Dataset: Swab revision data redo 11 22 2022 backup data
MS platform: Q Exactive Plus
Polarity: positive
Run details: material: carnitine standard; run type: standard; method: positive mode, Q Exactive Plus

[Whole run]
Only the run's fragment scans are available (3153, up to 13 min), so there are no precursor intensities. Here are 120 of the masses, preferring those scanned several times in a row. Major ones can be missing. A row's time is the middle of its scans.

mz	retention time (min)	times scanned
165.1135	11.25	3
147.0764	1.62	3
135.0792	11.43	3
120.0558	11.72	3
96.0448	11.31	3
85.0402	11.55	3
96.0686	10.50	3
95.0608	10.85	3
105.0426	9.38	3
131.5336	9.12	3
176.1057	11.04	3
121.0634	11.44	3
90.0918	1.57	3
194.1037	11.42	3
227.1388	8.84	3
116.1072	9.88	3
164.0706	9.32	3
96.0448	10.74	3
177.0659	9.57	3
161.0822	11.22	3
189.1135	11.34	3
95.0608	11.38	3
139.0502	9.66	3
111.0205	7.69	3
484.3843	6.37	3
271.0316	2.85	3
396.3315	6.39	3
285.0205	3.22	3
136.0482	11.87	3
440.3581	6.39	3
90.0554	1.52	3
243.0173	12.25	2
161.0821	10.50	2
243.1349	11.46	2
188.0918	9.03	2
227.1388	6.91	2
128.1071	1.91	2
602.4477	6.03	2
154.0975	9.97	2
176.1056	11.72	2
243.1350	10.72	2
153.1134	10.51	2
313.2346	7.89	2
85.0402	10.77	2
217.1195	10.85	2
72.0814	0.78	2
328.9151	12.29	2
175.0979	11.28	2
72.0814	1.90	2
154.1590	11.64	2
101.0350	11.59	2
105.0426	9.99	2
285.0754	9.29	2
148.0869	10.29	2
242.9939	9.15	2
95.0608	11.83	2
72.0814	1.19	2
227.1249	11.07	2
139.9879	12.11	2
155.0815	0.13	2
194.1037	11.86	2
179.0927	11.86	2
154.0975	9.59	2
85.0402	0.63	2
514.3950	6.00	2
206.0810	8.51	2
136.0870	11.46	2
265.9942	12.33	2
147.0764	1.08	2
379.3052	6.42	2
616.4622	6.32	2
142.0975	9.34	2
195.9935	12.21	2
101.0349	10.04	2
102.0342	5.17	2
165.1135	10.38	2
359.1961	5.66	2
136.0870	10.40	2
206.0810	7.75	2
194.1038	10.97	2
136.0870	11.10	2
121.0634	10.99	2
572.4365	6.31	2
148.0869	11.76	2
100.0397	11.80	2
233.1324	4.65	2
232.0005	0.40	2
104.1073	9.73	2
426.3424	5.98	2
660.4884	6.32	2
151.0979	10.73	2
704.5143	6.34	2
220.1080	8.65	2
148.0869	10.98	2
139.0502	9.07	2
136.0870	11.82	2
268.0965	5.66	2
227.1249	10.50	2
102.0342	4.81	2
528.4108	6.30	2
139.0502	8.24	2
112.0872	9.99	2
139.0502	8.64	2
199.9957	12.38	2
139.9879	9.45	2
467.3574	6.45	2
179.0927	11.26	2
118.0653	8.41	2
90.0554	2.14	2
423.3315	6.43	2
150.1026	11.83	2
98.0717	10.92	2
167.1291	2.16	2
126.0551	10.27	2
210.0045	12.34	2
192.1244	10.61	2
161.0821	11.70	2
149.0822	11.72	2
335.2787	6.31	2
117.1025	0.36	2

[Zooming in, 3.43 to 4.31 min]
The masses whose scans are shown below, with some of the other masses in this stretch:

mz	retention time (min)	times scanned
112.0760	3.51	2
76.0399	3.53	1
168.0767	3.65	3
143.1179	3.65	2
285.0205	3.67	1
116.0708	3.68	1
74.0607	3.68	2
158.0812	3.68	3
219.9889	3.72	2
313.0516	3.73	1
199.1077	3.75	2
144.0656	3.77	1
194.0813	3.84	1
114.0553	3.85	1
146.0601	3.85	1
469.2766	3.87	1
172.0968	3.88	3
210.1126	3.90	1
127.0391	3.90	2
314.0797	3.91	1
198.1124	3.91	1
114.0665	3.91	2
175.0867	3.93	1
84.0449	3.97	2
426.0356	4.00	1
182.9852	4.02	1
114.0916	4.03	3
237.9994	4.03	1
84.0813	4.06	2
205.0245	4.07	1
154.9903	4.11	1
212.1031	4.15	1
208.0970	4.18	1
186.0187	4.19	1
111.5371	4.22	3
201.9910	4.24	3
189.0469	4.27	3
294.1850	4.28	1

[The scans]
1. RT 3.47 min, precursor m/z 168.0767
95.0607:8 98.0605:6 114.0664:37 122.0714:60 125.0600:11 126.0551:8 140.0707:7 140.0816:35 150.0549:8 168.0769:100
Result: Composition C7H10N3O2+; not identified further. Confidence 0.98.
Peaks: 95.0607 C5H7N2+ (loss of C2H3NO2); 98.0605 C5H8NO+ (loss of C2H2N2O); 114.0664 C4H8N3O+ (loss of C3H2O); 122.0714 C6H8N3+ (loss of CH2O2); 126.0551 C6H8NO2+ (loss of CH2N2); 140.0816 C6H10N3O+ (loss of CO); 168.0769 precursor

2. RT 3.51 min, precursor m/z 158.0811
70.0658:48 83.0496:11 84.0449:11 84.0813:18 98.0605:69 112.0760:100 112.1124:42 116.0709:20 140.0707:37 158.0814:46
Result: Composition C7H12NO3+; not identified further. Confidence 1.00.
Peaks: 70.0658 C4H8N+ (loss of C3H4O3); 83.0496 C5H7O+ (loss of C2H5NO2); 84.0449 C4H6NO+ (loss of C3H6O2); 84.0813 C5H10N+ (loss of C2H2O3); 98.0605 C5H8NO+ (loss of C2H4O2); 112.0760 C6H10NO+ (loss of CH2O2); 116.0709 C5H10NO2+ (loss of C2H2O); 140.0707 C7H10NO2+ (loss of H2O); 158.0814 precursor

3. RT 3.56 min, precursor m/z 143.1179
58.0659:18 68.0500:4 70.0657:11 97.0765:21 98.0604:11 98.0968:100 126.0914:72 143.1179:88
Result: Composition C7H15N2O+; not identified further. Confidence 1.00.
Peaks: 58.0659 C3H8N+ (loss of C4H7NO); 68.0500 C4H6N+ (loss of C3H9NO); 70.0657 C4H8N+ (loss of C3H7NO); 97.0765 C5H9N2+ (loss of C2H6O); 98.0604 C5H8NO+ (loss of C2H7N); 98.0968 C6H12N+ (loss of CH3NO); 126.0914 C7H12NO+ (loss of NH3); 143.1179 precursor

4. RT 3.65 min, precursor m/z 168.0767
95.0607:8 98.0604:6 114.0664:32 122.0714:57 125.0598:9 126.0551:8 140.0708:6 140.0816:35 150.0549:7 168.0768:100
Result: Composition C7H10N3O2+; not identified further. Confidence 0.98.
Peaks: 95.0607 C5H7N2+ (loss of C2H3NO2); 98.0604 C5H8NO+ (loss of C2H2N2O); 114.0664 C4H8N3O+ (loss of C3H2O); 122.0714 C6H8N3+ (loss of CH2O2); 126.0551 C6H8NO2+ (loss of CH2N2); 140.0816 C6H10N3O+ (loss of CO); 168.0768 precursor

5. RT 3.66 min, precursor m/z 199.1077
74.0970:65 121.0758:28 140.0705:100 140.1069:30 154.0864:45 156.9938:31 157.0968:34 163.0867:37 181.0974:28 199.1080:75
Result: Composition C9H15N2O3+; not identified further. Confidence 0.99.
Peaks: 74.0970 C4H12N+ (loss of C5H3NO3); 121.0758 C7H9N2+ (loss of C2H6O3); 140.0705 C7H10NO2+ (loss of C2H5NO); 140.1069 C8H14NO+ (loss of CHNO2); 154.0864 C8H12NO2+ (loss of CH3NO); 157.0968 C7H13N2O2+ (loss of C2H2O); 163.0867 C9H11N2O+ (loss of 2 H2O); 181.0974 C9H13N2O2+ (loss of H2O); 199.1080 precursor

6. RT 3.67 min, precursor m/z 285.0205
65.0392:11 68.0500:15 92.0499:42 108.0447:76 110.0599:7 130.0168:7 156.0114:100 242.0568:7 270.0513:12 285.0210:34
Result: Putatively Sulfachloropyridazine (C10H9ClN4O2S, [M+H]+): Nc1ccc(S(=O)(=O)Nc2ccc(Cl)nn2)cc1.
Peaks: 65.0392 C5H5+; 68.0500 C4H6N+; 92.0499 C6H6N+ from *c1ccc(N)cc1; 108.0447 C6H6NO+ (loss of C4H4ClN3OS); 110.0599 C6H8NO+ (loss of C4H2ClN3OS); 130.0168 C4H5ClN3+ from *Nc1ccc(Cl)nn1; 156.0114 C6H6NO2S+ from *S(=O)(=O)c1ccc(N)cc1; 285.0210 precursor

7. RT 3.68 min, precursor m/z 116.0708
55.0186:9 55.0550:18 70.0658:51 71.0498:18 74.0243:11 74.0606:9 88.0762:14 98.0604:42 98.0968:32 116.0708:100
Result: Composition C5H10NO2+; not identified further. Confidence 1.00.
Peaks: 55.0186 C3H3O+ (loss of C2H7NO); 55.0550 C4H7+ (loss of CH3NO2); 70.0658 C4H8N+ (loss of CH2O2); 71.0498 C4H7O+ (loss of CH3NO); 74.0243 C2H4NO2+ (loss of C3H6); 74.0606 C3H8NO+ (loss of C2H2O); 88.0762 C4H10NO+ (loss of CO); 98.0604 C5H8NO+ (loss of H2O); 116.0708 precursor

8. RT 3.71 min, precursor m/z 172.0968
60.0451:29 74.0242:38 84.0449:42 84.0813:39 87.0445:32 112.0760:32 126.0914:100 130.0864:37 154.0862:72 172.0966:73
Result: Ion C8H14NO3+, likely [M+H]+ of C8H13NO3; structure open. Confidence 0.88.
Peaks: 60.0451 C2H6NO+ (loss of C6H8O2); 74.0242 C2H4NO2+ (loss of C6H10O); 84.0449 C4H6NO+ (loss of C4H8O2); 84.0813 C5H10N+ (loss of C3H4O3); 87.0445 C4H7O2+ (loss of C4H7NO); 112.0760 C6H10NO+ (loss of C2H4O2); 126.0914 C7H12NO+ (loss of CH2O2); 130.0864 C6H12NO2+ (loss of C2H2O); 154.0862 C8H12NO2+ (loss of H2O); 172.0966 precursor

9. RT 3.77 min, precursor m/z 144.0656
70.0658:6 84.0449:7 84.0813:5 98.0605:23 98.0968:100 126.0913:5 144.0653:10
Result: Ion C6H10NO3+, likely [M+H]+ of C6H9NO3; structure open. Some main peaks are unassigned, so the spectrum may be mixed.

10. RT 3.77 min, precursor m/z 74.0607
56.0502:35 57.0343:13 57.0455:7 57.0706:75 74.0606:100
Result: Best ion formula, uncertain: C3H8NO+.

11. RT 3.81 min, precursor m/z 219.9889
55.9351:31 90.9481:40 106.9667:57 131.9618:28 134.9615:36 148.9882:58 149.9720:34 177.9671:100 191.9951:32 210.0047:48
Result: Likely inorganic or metal-containing ion. Confidence 0.80.

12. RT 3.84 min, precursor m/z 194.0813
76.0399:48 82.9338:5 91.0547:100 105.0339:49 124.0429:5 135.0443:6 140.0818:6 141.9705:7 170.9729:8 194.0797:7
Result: [M+H]+ of C10H11NO3; a weak lead is Phenylacetylglycine, O=C(O)CNC(=O)Cc1ccccc1 or something close to it. Confidence 0.52.
Peaks: 76.0399 C2H6NO2+ (loss of C8H6O); 91.0547 C7H7+ (loss of C3H5NO3); 105.0339 C7H5O+ (loss of C3H7NO2); 135.0443 C8H7O2+ (loss of C2H5NO); 194.0797 precursor
Ranked candidates for C10H11NO3 [M+H]+: Phenylacetylglycine, O=C(O)CNC(=O)Cc1ccccc1 (0.36); something else (0.64)

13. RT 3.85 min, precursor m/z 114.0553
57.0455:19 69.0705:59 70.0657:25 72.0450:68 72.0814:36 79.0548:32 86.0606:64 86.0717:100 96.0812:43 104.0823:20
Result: Ion C5H8NO2+, likely [M+H]+ of C5H7NO2; structure open.

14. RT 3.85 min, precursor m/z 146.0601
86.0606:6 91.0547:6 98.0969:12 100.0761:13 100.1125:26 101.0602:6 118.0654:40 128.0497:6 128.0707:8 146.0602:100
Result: Composition C9H8NO+; not identified further.

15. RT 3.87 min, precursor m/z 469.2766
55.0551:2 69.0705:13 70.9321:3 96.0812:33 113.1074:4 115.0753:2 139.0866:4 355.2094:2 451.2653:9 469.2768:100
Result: Ion C21H37N6O6+, likely [M+H]+ of C21H36N6O6; structure open. Confidence 0.87.
Peaks: 55.0551 C4H7+; 69.0705 C5H9+; 96.0812 C6H10N+; 113.1074 C6H13N2+; 115.0753 C6H11O2+; 139.0866 C7H11N2O+; 355.2094 C15H27N6O4+ (loss of C6H10O2); 451.2653 C21H35N6O5+ (loss of H2O); 469.2768 precursor
Ranked candidates for C21H36N6O6 [M+H]+: O=C(O)CCCCCNc1nc(NCCCCCC(=O)O)nc(NCCCCCC(=O)O)n1 (0.45); O=COCCCCCNc1nc(NCCCCCC(=O)O)nc(NCCCCCC(=O)O)n1 (0.04); something else (0.51)

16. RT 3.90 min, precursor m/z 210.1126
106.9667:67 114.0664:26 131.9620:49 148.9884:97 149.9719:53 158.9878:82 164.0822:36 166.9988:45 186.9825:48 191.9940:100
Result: Composition C11H16NO3+; not identified further. Some main peaks are unassigned, so the spectrum may be mixed.

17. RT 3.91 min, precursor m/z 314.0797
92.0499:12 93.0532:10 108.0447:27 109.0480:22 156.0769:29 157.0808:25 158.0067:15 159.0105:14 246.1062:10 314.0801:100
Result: Low-mass fragments fit 156.0769 C6H10N3O2+, 108.0447 C6H6NO+, 92.0499 C6H6N+. Formula: undetermined. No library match.

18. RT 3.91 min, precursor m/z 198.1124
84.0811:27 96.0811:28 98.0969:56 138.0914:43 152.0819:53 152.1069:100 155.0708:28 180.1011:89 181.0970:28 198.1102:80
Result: Ion C10H16NO3+, likely [M+H]+ of C10H15NO3; structure open. Confidence 0.81.
Peaks: 84.0811 C5H10N+ (loss of C5H6O3); 96.0811 C6H10N+ (loss of C4H6O3); 98.0969 C6H12N+ (loss of C4H4O3); 138.0914 C8H12NO+ (loss of C2H4O2); 152.1069 C9H14NO+ (loss of CH2O2); 155.0708 C8H11O3+ (loss of C2H5N)

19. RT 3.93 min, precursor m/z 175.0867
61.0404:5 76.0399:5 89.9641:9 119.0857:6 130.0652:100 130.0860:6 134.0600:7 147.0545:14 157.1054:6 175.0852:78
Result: Losses from the precursor: CH3NO to 130.0652. Candidate ion formulas, none certain: C10H11N2O+, score 0.73. If right, neutral C10H10N2O, [M+H]+. If C10H11N2O+: assigned product ions: 134.0600 C8H8NO+, 130.0652 C9H8N+, 119.0857 C9H11+. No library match.

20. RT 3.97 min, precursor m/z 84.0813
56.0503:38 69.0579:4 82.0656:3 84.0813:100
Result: Ion C5H10N+, likely [M+H]+ of C5H9N; structure open. Confidence 0.73.
Peaks: 56.0503 C3H6N+ (loss of C2H4); 84.0813 precursor
Ranked candidates for C5H9N [M+H]+: Pentanenitrile, CCCCC#N (0.13); N-ethylcyclopropen-1-amine, CCNC1=CC1 (0.04); something else (0.83)

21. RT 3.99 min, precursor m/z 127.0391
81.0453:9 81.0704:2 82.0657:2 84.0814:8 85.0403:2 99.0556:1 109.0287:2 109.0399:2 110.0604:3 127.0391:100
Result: Losses from the precursor: H2O to 109.0287. Low-mass fragments fit 109.0287 C6H5O2+, 85.0403 C3H5N2O+, 81.0453 C4H5N2+. Formula: undetermined. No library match.

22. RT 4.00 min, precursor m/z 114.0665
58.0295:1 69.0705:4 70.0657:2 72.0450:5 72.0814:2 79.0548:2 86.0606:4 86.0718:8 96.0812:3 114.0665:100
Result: Composition C4H8N3O+; not identified further. A better scan would help confirm this.

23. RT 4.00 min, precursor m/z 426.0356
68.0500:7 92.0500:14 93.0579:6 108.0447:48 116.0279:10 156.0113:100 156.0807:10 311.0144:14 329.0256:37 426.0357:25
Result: Ion C15H16N5O4S3+, likely [M+H]+ of C15H15N5O4S3; structure open. Confidence 0.99. Class: Benzene and substituted derivatives.
Peaks: 68.0500 C4H6N+; 92.0500 C6H6N+; 108.0447 C6H6NO+; 116.0279 C3H6N3S+; 156.0113 C6H6NO2S+; 156.0807 C11H10N+; 311.0144 C10H9N5O3S2+•; 329.0256 C10H11N5O4S2+•; 426.0357 precursor
Ranked candidates for C15H15N5O4S3 [M+H]+: Cc1nnc(NS(=O)(=O)c2ccc(NS(=O)(=O)c3ccc(N)cc3)cc2)s1 (in silico) (0.22); something else (0.78)

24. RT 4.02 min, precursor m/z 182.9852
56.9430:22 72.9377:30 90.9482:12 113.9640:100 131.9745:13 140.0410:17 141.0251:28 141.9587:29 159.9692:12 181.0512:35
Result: Reads as iron adduct ion (FeC5H7N2O2+). Confidence 0.91.

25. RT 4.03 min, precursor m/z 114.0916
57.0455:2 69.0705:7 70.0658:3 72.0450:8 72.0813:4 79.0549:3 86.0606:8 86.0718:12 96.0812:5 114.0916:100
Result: Composition C6H12NO+; not identified further. Confidence 0.98.
Peaks: 69.0705 C5H9+ (loss of CH3NO); 70.0658 C4H8N+ (loss of C2H4O); 72.0450 C3H6NO+ (loss of C3H6); 72.0813 C4H10N+ (loss of C2H2O); 79.0549 C6H7+ (loss of H2O + NH3); 86.0606 C4H8NO+ (loss of C2H4); 96.0812 C6H10N+ (loss of H2O); 114.0916 precursor
Ranked candidates for C6H11NO [M+H]+: 2,3,4,5-tetrahydro-1H-azepin-7-ol, OC1=CCCCCN1 (0.05); 2-iminohexanal, CCCCC(=N)C=O (0.05); something else (0.90)

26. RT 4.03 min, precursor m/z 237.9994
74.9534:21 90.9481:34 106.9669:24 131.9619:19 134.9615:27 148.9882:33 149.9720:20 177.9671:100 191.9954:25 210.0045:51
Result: Likely inorganic or metal-containing ion. Confidence 0.80.

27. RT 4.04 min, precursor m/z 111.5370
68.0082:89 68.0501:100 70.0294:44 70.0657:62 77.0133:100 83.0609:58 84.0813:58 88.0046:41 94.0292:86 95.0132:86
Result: Formula: undetermined. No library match.

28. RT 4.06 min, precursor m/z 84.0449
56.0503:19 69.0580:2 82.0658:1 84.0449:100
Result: Ion C4H6NO+, likely [M+H]+ of C4H5NO; structure open. Confidence 0.80.
Peaks: 56.0503 C3H6N+ (loss of CO); 84.0449 precursor

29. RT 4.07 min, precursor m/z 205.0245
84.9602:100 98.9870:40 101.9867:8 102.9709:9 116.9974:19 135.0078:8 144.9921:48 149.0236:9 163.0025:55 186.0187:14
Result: Reads as calcium adduct ion (CaC3H9N4O4+). Confidence 0.78.

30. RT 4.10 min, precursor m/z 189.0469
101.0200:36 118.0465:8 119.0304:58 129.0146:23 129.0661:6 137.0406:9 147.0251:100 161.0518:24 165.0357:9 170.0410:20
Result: Losses from the precursor: CO to 161.0518. Formula: undetermined. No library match.

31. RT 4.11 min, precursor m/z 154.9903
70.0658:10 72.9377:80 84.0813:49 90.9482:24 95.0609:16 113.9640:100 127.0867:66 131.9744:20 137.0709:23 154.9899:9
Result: Reads as iron adduct ion (FeC4H7N2O+). Confidence 0.90.

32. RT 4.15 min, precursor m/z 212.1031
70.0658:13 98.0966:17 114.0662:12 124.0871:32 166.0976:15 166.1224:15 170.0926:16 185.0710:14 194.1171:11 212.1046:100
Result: Formula only (level 4): C9H13N3O3, [M+H]+.
Peaks: 70.0658 C4H8N+ (loss of C5H6N2O3); 98.0966 C6H12N+ (loss of C3H2N2O3); 114.0662 C4H8N3O+ (loss of C5H6O2); 124.0871 C6H10N3+ (loss of C3H4O3); 166.0976 C8H12N3O+ (loss of CH2O2); 170.0926 C7H12N3O2+ (loss of C2H2O); 212.1046 precursor

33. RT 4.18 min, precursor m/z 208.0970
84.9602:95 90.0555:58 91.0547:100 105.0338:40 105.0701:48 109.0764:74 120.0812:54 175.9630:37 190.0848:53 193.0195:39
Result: Ion C11H14NO3+, likely [M+H]+ of C11H13NO3; structure open.

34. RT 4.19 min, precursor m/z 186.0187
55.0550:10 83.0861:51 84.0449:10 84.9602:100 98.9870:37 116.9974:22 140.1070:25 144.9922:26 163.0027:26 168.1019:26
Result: Formula: undetermined. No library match.

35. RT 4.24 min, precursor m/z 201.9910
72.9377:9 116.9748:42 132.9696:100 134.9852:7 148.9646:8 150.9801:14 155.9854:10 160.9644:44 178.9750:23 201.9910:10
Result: Likely inorganic or metal-containing ion. Confidence 0.80.

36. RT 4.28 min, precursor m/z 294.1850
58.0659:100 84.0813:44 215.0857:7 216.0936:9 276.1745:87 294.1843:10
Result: [M+H]+ of C20H23NO; best candidate, uncertain: E-10-Hydroxyamitriptyline, CN(C)CCC=C1c2ccccc2CC(O)c2ccccc21. Confidence 0.69. Class: Dibenzocycloheptenes.
Peaks: 58.0659 C3H8N+; 84.0813 C5H10N+; 276.1745 C20H22N+ (loss of H2O); 294.1843 precursor
Ranked candidates for C20H23NO [M+H]+: E-10-Hydroxyamitriptyline, CN(C)CCC=C1c2ccccc2CC(O)c2ccccc21 (0.69); CN(C)CCCC1(O)c2ccccc2C=Cc2ccccc21 (0.07); something else (0.24)

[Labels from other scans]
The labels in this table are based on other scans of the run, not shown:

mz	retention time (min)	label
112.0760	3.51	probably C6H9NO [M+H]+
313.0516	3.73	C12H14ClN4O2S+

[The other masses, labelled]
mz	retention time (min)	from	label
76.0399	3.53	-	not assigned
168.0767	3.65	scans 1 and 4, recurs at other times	C7H10N3O2+ (perhaps background, or a peak's tail)
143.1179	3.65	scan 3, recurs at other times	C7H15N2O+ (perhaps background, or a peak's tail)
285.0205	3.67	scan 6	putatively Sulfachloropyridazine, C10H9ClN4O2S [M+H]+, often an added standard
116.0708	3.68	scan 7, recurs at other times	C5H10NO2+ (perhaps background, or a peak's tail)
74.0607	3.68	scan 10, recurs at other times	tentatively C3H8NO+ (perhaps background, or a peak's tail)
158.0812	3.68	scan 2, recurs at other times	C7H12NO3+ (perhaps background, or a peak's tail)
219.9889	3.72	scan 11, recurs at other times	probably an inorganic or metal-containing ion (perhaps background, or a peak's tail)
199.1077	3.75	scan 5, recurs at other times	C9H15N2O3+ (perhaps background, or a peak's tail)
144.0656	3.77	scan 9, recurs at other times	probably C6H9NO3 [M+H]+ (the spectrum may be mixed) (perhaps background, or a peak's tail)
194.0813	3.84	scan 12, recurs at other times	tentatively Phenylacetylglycine or an isomer, C10H11NO3 [M+H]+ (perhaps background, or a peak's tail)
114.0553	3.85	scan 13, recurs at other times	probably C5H7NO2 [M+H]+ (perhaps background, or a peak's tail)
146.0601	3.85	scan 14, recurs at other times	probably C9H8NO+ (perhaps background, or a peak's tail)
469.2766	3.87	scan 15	probably C21H36N6O6 [M+H]+
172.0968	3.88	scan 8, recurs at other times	probably C8H13NO3 [M+H]+ (perhaps background, or a peak's tail)
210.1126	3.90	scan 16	probably C11H16NO3+ (the spectrum may be mixed)
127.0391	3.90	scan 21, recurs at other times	not assigned (perhaps background, or a peak's tail)
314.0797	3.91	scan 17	not assigned
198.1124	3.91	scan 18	probably C10H15NO3 [M+H]+
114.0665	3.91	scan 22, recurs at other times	probably C4H8N3O+ (perhaps background, or a peak's tail)
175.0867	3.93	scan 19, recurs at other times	not assigned (perhaps background, or a peak's tail)
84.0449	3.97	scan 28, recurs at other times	probably C4H5NO [M+H]+ (perhaps background, or a peak's tail)
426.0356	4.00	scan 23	probably C15H15N5O4S3 [M+H]+
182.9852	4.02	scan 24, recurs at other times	probably an iron adduct ion (perhaps background, or a peak's tail)
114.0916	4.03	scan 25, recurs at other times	C6H12NO+ (perhaps background, or a peak's tail)
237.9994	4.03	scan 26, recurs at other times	probably an inorganic or metal-containing ion (perhaps background, or a peak's tail)
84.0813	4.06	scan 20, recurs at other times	probably C5H9N [M+H]+ (perhaps background, or a peak's tail)
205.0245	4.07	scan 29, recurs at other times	probably a calcium adduct ion (perhaps background, or a peak's tail)
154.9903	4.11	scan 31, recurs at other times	probably an iron adduct ion (perhaps background, or a peak's tail)
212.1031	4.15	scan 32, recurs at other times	probably C9H13N3O3 [M+H]+ (perhaps background, or a peak's tail)
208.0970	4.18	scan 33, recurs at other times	probably C11H13NO3 [M+H]+ (perhaps background, or a peak's tail)
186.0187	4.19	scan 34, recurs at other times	not assigned (perhaps background, or a peak's tail)
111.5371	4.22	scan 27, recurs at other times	not assigned (perhaps background, or a peak's tail)
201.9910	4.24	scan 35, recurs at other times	probably an inorganic or metal-containing ion (perhaps background, or a peak's tail)
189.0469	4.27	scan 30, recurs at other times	not assigned (perhaps background, or a peak's tail)
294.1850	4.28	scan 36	tentatively E-10-Hydroxyamitriptyline, C20H23NO [M+H]+